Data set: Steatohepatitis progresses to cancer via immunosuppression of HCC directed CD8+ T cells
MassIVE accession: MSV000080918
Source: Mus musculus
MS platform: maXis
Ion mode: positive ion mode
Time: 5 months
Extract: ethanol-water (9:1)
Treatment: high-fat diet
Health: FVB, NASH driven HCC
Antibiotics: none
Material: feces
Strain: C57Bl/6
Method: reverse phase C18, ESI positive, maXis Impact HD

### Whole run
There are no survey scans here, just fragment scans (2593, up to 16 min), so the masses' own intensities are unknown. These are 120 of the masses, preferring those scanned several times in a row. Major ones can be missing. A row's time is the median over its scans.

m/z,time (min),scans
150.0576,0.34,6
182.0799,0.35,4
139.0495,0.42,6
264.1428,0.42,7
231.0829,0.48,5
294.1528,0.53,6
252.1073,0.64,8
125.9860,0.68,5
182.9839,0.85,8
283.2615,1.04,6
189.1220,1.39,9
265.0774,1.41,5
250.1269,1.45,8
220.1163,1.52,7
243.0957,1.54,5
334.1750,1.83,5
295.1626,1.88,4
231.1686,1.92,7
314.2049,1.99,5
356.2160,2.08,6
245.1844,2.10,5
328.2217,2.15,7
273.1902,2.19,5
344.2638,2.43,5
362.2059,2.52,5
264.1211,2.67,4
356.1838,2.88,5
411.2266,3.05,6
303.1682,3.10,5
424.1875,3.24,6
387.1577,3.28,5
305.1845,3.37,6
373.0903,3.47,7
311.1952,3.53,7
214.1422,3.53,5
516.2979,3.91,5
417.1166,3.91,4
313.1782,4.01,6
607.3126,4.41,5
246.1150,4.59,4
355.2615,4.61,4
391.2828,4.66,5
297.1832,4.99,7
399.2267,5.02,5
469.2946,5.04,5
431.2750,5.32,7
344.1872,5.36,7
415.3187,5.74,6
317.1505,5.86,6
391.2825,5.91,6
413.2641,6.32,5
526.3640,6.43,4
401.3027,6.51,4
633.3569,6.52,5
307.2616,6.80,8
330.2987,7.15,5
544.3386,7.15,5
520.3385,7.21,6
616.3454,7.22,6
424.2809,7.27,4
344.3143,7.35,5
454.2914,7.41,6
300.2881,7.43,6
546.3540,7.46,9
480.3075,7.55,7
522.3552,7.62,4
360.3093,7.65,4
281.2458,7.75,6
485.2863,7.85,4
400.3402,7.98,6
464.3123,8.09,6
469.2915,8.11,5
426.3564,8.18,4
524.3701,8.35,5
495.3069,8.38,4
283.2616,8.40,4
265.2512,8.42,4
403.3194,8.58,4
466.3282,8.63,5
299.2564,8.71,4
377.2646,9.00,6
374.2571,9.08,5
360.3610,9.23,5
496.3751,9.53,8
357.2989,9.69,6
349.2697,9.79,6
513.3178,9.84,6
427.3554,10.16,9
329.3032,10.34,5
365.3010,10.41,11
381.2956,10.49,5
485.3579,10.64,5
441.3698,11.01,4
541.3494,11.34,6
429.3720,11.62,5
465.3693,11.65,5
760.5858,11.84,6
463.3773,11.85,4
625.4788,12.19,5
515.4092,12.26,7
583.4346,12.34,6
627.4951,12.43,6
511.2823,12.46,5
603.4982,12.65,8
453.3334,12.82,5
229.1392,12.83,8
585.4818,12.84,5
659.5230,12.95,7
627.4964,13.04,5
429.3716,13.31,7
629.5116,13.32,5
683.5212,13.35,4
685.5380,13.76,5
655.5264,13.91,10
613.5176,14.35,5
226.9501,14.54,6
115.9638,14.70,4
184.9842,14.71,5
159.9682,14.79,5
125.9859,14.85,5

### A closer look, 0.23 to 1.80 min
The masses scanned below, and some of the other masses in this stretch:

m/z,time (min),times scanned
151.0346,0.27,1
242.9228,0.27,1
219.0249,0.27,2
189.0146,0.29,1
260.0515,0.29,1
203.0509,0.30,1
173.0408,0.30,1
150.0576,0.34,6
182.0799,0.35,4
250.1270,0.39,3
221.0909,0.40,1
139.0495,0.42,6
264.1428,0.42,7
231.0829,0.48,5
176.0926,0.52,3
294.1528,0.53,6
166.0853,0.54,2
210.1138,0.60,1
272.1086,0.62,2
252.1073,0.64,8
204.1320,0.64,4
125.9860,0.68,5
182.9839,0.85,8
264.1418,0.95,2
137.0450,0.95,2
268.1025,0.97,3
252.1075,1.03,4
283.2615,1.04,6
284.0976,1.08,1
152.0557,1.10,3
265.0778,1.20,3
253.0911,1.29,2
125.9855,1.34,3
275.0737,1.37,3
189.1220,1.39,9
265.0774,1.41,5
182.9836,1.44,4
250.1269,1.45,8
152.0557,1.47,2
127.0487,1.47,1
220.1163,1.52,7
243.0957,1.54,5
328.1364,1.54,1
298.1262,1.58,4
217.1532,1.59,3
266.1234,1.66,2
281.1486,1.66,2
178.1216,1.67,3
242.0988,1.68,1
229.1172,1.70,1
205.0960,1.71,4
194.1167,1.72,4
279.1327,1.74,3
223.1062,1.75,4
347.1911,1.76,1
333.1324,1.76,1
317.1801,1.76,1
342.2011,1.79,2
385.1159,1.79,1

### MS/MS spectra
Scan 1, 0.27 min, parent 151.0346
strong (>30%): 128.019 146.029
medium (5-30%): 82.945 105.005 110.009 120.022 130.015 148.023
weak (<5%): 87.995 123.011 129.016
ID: Reads as magnesium adduct ion (MgC5H7N2O2+).

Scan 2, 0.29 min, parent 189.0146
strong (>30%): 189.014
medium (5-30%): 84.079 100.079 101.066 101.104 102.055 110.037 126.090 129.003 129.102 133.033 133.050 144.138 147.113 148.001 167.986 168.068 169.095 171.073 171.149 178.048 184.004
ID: Not annotated.

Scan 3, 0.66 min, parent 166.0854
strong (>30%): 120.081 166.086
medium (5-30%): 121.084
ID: Composition C9H12NO2+; not identified further.
Peak assignments:
- 120.081 C8H10N+ (loss of CH2O2)
- 166.086 C9H12NO2+ (precursor)

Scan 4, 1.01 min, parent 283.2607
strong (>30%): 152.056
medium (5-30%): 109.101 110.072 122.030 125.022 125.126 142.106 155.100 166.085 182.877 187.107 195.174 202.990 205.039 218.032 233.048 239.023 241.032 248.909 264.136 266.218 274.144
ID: Best ion formula, uncertain: C18H35O2+. A better scan would help confirm this. Much of the strong signal is not assigned to this ion.

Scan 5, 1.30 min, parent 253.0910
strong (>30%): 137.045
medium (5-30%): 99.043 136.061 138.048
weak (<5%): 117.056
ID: [M+H]+ of C10H12N4O4; best candidate, uncertain: Deoxyinosine, O=c1[nH]cnc2c1ncn2C1CC(O)C(CO)O1. Class: Purine nucleosides.
Candidates for C10H12N4O4 [M+H]+, with the chance of each:
- Deoxyinosine, O=c1[nH]cnc2c1ncn2C1CC(O)C(CO)O1 0.60
- something else 0.40
Peak assignments:
- 99.043 C5H7O2+ (loss of C5H6N4O2)
- 136.061 C4H10NO4+ (loss of C6H3N3)
- 137.045 C5H5N4O+ (loss of C5H8O3)

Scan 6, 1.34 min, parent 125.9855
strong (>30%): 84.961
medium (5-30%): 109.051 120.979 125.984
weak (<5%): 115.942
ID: Reads as calcium adduct ion (CaC3H4NO2+).

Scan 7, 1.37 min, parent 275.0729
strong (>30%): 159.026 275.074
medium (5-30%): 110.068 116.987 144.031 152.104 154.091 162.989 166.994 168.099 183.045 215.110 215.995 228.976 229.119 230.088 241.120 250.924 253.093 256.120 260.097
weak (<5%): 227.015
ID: Comes out with scan 5, and the two masses fit one molecule, C10H12N4O4, as [M+H]+ there and [M+Na]+ here. That would make the ion C10H12N4NaO4+.
Peak assignments:
- 159.026 C5H4N4NaO+ (loss of C5H8O3)
- 275.074 C10H12N4NaO4+ (precursor)

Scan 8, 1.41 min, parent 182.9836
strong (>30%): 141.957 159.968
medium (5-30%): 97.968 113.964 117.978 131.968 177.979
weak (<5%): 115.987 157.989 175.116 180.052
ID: Reads as inorganic or metal-containing ion.

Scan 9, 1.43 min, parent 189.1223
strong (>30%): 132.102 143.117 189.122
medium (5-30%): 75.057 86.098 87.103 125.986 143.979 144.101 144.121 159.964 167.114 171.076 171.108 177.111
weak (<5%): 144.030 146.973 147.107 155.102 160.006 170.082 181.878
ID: [M+H]+ of C8H16N2O3; probably Gly-Leu, CC(C)CC(NC(=O)CN)C(=O)O or a near isomer. Class: Carboxylic acids and derivatives. A better scan would help confirm this.
Peak assignments:
- 132.102 C6H14NO2+ (loss of C2H3NO)
- 143.117 C7H15N2O+ (loss of CH2O2)
- 144.101 C7H14NO2+ (loss of CH3NO)
- 189.122 C8H17N2O3+ (precursor)

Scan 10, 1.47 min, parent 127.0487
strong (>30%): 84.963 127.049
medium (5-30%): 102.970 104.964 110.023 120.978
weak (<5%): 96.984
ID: Best ion formula, uncertain: C5H7N2O2+. A better scan would help confirm this.

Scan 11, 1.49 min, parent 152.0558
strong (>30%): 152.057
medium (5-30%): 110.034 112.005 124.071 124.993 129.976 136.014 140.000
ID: Composition C5H6N5O+; not identified further. A better scan would help confirm this.

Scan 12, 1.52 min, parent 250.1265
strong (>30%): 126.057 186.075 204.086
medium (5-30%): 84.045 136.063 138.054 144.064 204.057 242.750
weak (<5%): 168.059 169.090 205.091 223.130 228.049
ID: [M+H]+ of C10H19NO6; best candidate, uncertain: CCOC1OC(CO)C(O)C(O)C1NC(C)=O. Class: Organooxygen compounds. A better scan would help confirm this.
Candidates for C10H19NO6 [M+H]+, with the chance of each:
- CCOC1OC(CO)C(O)C(O)C1NC(C)=O 0.61
- COC1OC(CO)C(O)C(OC)C1NC(C)=O 0.03
- something else 0.36
Peak assignments:
- 84.045 C4H6NO+ (loss of C6H14O5)
- 138.054 C7H8NO2+
- 144.064 C6H10NO3+ (loss of C4H10O3)
- 186.075 C8H12NO4+
- 204.086 C8H14NO5+ (loss of C2H6O)

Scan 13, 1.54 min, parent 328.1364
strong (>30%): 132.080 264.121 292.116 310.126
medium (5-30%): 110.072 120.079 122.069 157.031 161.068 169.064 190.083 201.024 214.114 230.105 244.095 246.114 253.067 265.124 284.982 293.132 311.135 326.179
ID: Likely formula C15H21NO7 ([M+H]+, ion C15H22NO7+). A better scan would help confirm this.
Peak assignments:
- 120.079 C8H10N+
- 132.080 C9H10N+ (loss of C6H12O7)
- 169.064 C12H9O+
- 244.095 C14H14NO3+
- 253.067 C12H13O6+ (loss of C3H9NO)
- 264.121 C14H18NO4+ (loss of CH2O2 + H2O)
- 292.116 C15H18NO5+ (loss of 2 H2O)
- 310.126 C15H20NO6+ (loss of H2O)

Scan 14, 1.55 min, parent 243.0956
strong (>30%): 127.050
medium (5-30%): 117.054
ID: Likely Thymidine, Cc1cn(C2CC(O)C(CO)O2)c(=O)[nH]c1=O (C10H14N2O5, [M+H]+). Class: Pyrimidine nucleosides.
Candidates for C10H14N2O5 [M+H]+, with the chance of each:
- Thymidine, Cc1cn(C2CC(O)C(CO)O2)c(=O)[nH]c1=O 0.83
- CC=C1C(=O)NC(=O)N1C1CC(O)C(CO)O1 0.04
- something else 0.13
Peak assignments:
- 117.054 C5H9O3+ (loss of C5H6N2O2)
- 127.050 C5H7N2O2+ (loss of C5H8O3)

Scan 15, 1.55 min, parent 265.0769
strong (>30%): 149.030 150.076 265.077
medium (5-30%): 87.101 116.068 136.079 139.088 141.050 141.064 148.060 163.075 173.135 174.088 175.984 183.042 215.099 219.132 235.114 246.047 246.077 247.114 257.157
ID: Likely formula C10H14N2O5 ([M+Na]+, ion C10H14N2NaO5+). This ion alone may not settle the call.
Peak assignments:
- 116.068 C5H10NO2+ (loss of C5H4NNaO3)
- 148.060 C5H10NO4+ (loss of C5H4NNaO)
- 149.030 C5H6N2NaO2+ (loss of C5H8O3)
- 150.076 C5H12NO4+ (loss of C5H2NNaO)
- 174.088 C9H13NNaO+ (loss of CHNO4)
- 265.077 C10H14N2NaO5+ (precursor)

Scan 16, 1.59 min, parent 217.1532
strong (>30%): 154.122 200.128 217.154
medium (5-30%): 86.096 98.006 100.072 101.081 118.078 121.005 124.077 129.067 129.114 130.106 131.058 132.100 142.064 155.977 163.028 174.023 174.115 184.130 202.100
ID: Likely formula C10H20N2O3 ([M+H]+, ion C10H21N2O3+). A better scan would help confirm this.
Candidates for C10H20N2O3 [M+H]+, with the chance of each:
- 2-(5-aminopentanoylamino)-3-methylbutanoic acid, CC(C)C(NC(=O)CCCCN)C(=O)O 0.31
- something else 0.69
Peak assignments:
- 86.096 C5H12N+ (loss of C5H9NO3)
- 132.100 C6H14NO2+ (loss of C4H7NO)
- 154.122 C9H16NO+ (loss of CH5NO2)
- 200.128 C10H18NO3+ (loss of NH3)
- 217.154 C10H21N2O3+ (precursor)

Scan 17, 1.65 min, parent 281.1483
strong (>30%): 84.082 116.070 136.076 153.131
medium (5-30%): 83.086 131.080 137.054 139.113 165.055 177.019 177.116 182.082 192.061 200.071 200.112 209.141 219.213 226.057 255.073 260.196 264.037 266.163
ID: By mass alone: 116.070 C5H10NO2+, 84.082 C5H10N+, 83.086 C6H11+. Candidate ion formulas, none certain: C14H21N2O4+, score 0.11.

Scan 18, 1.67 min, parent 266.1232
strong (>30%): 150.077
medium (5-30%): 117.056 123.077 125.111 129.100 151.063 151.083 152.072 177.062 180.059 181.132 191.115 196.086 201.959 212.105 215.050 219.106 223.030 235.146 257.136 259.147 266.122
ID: Likely formula C11H15N5O3 ([M+H]+, ion C11H16N5O3+). A better scan would help confirm this.
Candidates for C11H15N5O3 [M+H]+, with the chance of each:
- N6-Methyl-deoxyadenosine, CNc1ncnc2c1ncn2C1CC(O)C(CO)O1 0.25
- 2-(hydroxymethyl)-5-(6-imino-3-methylpurin-9-yl)oxolan-3-ol, Cn1cnc(=N)c2ncn(C3CC(O)C(CO)O3)c21 0.10
- 2-(hydroxymethyl)-5-(6-imino-1-methylpurin-9-yl)oxolan-3-ol, Cn1cnc2c(ncn2C2CC(O)C(CO)O2)c1=N 0.07
- something else 0.58
Peak assignments:
- 123.077 C3H11N2O3+ (loss of C8H5N3)
- 150.077 C6H8N5+ (loss of C5H8O3)
- 266.122 C11H16N5O3+ (precursor)

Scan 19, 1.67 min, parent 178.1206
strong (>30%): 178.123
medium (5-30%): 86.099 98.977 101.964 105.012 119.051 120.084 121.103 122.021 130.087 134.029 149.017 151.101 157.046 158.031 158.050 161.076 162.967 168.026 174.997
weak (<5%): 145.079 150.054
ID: Best ion formula, uncertain: C11H16NO+. A better scan would help confirm this.

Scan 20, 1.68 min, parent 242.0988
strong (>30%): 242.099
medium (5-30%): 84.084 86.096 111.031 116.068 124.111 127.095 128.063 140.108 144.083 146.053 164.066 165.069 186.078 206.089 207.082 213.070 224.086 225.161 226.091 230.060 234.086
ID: Composition C9H17NNaO5+; not identified further. This ion alone may not settle the call.

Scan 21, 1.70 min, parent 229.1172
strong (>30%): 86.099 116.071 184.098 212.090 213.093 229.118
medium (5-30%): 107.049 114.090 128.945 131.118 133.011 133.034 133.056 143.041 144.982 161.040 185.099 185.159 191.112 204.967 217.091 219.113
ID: Composition C10H17N2O4+; not identified further. A better scan would help confirm this.

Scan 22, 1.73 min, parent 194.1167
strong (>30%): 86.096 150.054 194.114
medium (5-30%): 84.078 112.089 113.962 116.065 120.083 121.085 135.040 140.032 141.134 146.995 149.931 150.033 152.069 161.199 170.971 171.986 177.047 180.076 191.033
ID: Precursor loses C3H6 to 152.069. By mass alone: 86.096 C5H12N+.

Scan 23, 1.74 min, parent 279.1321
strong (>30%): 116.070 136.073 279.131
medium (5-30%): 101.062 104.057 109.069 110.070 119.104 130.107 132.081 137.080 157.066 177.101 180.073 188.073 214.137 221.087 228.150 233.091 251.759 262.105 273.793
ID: Tentatively tyrosyl-proline, NC(Cc1ccc(O)cc1)C(=O)N1CCCC1C(=O)O or a related isomer (C14H18N2O4, [M+H]+).
Candidates for C14H18N2O4 [M+H]+, with the chance of each:
- tyrosyl-proline, NC(Cc1ccc(O)cc1)C(=O)N1CCCC1C(=O)O 0.33
- something else 0.67
Peak assignments:
- 116.070 C5H10NO2+ (loss of C9H9NO2)
- 132.081 C9H10N+ (loss of C5H9NO4)
- 137.080 C5H13O4+ (loss of C9H6N2)
- 177.101 C10H13N2O+ (loss of C4H6O3)
- 233.091 C12H13N2O3+ (loss of C2H6O)
- 262.105 C14H16NO4+ (loss of NH3)
- 279.131 C14H19N2O4+ (precursor)

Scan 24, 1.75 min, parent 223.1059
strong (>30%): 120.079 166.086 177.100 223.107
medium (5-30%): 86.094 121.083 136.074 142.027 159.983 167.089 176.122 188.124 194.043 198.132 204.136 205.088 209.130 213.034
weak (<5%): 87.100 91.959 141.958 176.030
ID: [M+H]+ of C11H14N2O3; probably Glycyl-phenylalanine, NCC(=O)NC(Cc1ccccc1)C(=O)O or a near isomer. Class: Carboxylic acids and derivatives.
Peak assignments:
- 86.094 C5H12N+ (loss of C6H3NO3)
- 120.079 C8H10N+ (loss of C3H5NO3)
- 136.074 C8H10NO+ (loss of C3H5NO2)
- 166.086 C9H12NO2+ (loss of C2H3NO)
- 177.100 C10H13N2O+ (loss of CH2O2)
- 223.107 C11H15N2O3+ (precursor)

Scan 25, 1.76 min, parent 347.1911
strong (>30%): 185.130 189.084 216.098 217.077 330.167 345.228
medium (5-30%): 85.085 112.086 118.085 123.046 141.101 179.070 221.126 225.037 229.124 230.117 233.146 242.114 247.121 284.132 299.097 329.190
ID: Composition C14H27N4O6+; not identified further. A better scan would help confirm this.

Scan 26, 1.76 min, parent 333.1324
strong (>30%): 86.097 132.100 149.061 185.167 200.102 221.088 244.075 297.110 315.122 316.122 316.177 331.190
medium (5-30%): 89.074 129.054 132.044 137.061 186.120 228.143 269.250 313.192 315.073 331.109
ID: Precursor loses H2O to 315.122, 2 H2O to 297.110. By mass alone: 86.097 C5H12N+.

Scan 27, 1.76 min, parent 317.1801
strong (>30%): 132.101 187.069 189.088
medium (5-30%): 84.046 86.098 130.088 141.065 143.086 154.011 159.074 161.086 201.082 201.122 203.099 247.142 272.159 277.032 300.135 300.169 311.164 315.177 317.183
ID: Likely formula C13H24N4O5 ([M+H]+, ion C13H25N4O5+). A better scan would help confirm this.
Peak assignments:
- 86.098 C5H12N+
- 132.101 C6H14NO2+ (loss of C7H11N3O3)
- 141.065 C6H9N2O2+ (loss of C7H16N2O3)
- 143.086 C11H11+
- 154.011 C6H4NO4+
- 159.074 C6H11N2O3+ (loss of C7H14N2O2)
- 187.069 C7H11N2O4+ (loss of C6H14N2O)
- 201.122 C9H17N2O3+ (loss of C4H8N2O2)
- 203.099 C8H15N2O4+ (loss of C5H10N2O)
- 272.159 C12H22N3O4+ (loss of CH3NO)
- 317.183 C13H25N4O5+ (precursor)

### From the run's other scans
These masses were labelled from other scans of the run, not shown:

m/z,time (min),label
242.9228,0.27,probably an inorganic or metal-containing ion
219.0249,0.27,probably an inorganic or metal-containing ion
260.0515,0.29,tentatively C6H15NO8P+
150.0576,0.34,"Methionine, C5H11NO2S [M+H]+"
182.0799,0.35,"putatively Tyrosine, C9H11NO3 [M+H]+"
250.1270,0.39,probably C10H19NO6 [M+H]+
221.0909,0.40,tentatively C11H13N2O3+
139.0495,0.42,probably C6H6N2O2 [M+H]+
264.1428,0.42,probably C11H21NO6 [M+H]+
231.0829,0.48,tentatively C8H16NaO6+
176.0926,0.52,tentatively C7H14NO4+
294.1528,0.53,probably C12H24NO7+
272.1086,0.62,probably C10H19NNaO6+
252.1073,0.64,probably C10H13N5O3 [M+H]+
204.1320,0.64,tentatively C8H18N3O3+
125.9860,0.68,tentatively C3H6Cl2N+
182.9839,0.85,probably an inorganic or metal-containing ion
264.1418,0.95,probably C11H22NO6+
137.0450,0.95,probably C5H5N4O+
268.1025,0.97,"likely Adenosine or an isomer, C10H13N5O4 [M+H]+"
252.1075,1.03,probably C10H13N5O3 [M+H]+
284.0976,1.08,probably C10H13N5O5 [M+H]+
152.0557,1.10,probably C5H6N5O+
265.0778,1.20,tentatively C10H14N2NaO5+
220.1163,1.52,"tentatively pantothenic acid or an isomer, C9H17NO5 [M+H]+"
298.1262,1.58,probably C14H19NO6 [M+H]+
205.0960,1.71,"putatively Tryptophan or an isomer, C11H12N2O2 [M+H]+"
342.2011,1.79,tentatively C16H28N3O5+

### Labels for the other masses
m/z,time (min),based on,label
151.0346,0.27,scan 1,probably a magnesium adduct ion
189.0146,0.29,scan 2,not assigned
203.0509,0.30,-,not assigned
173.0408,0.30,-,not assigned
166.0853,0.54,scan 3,C9H12NO2+
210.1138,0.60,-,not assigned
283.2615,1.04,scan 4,tentatively C18H35O2+ (the spectrum may be mixed)
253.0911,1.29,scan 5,"tentatively Deoxyinosine, C10H12N4O4 [M+H]+"
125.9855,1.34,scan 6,probably a calcium adduct ion
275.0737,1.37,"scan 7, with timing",probably [M+Na]+ of the molecule that gives 253.0911 (tentatively Deoxyinosine)
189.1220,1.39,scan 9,"likely Gly-Leu or an isomer, C8H16N2O3 [M+H]+"
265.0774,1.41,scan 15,probably C10H14N2O5 [M+Na]+
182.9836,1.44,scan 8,probably an inorganic or metal-containing ion
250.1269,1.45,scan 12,"tentatively CCOC1OC(CO)C(O)C(O)C1NC(C)=O, C10H19NO6 [M+H]+"
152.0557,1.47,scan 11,probably C5H6N5O+
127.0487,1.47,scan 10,tentatively C5H7N2O2+
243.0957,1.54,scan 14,"likely Thymidine, C10H14N2O5 [M+H]+"
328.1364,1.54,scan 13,probably C15H21NO7 [M+H]+
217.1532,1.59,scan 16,probably C10H20N2O3 [M+H]+
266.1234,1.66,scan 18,probably C11H15N5O3 [M+H]+
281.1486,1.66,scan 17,not assigned
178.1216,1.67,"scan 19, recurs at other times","tentatively C11H16NO+ (perhaps background, or a peak's tail)"
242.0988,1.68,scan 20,probably C9H17NNaO5+
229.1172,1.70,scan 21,probably C10H17N2O4+
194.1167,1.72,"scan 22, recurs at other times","not assigned (perhaps background, or a peak's tail)"
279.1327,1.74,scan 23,"tentatively tyrosyl-proline or an isomer, C14H18N2O4 [M+H]+"
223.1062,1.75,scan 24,"likely Glycyl-phenylalanine or an isomer, C11H14N2O3 [M+H]+"
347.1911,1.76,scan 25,probably C14H27N4O6+
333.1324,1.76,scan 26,not assigned
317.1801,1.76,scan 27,probably C13H24N4O5 [M+H]+
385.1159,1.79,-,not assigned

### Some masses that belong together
- At 1.29 min, 2 masses probably come from one molecule, tentatively Deoxyinosine (C10H12N4O4): 253.0911 [M+H]+ and 275.0737 [M+Na]+.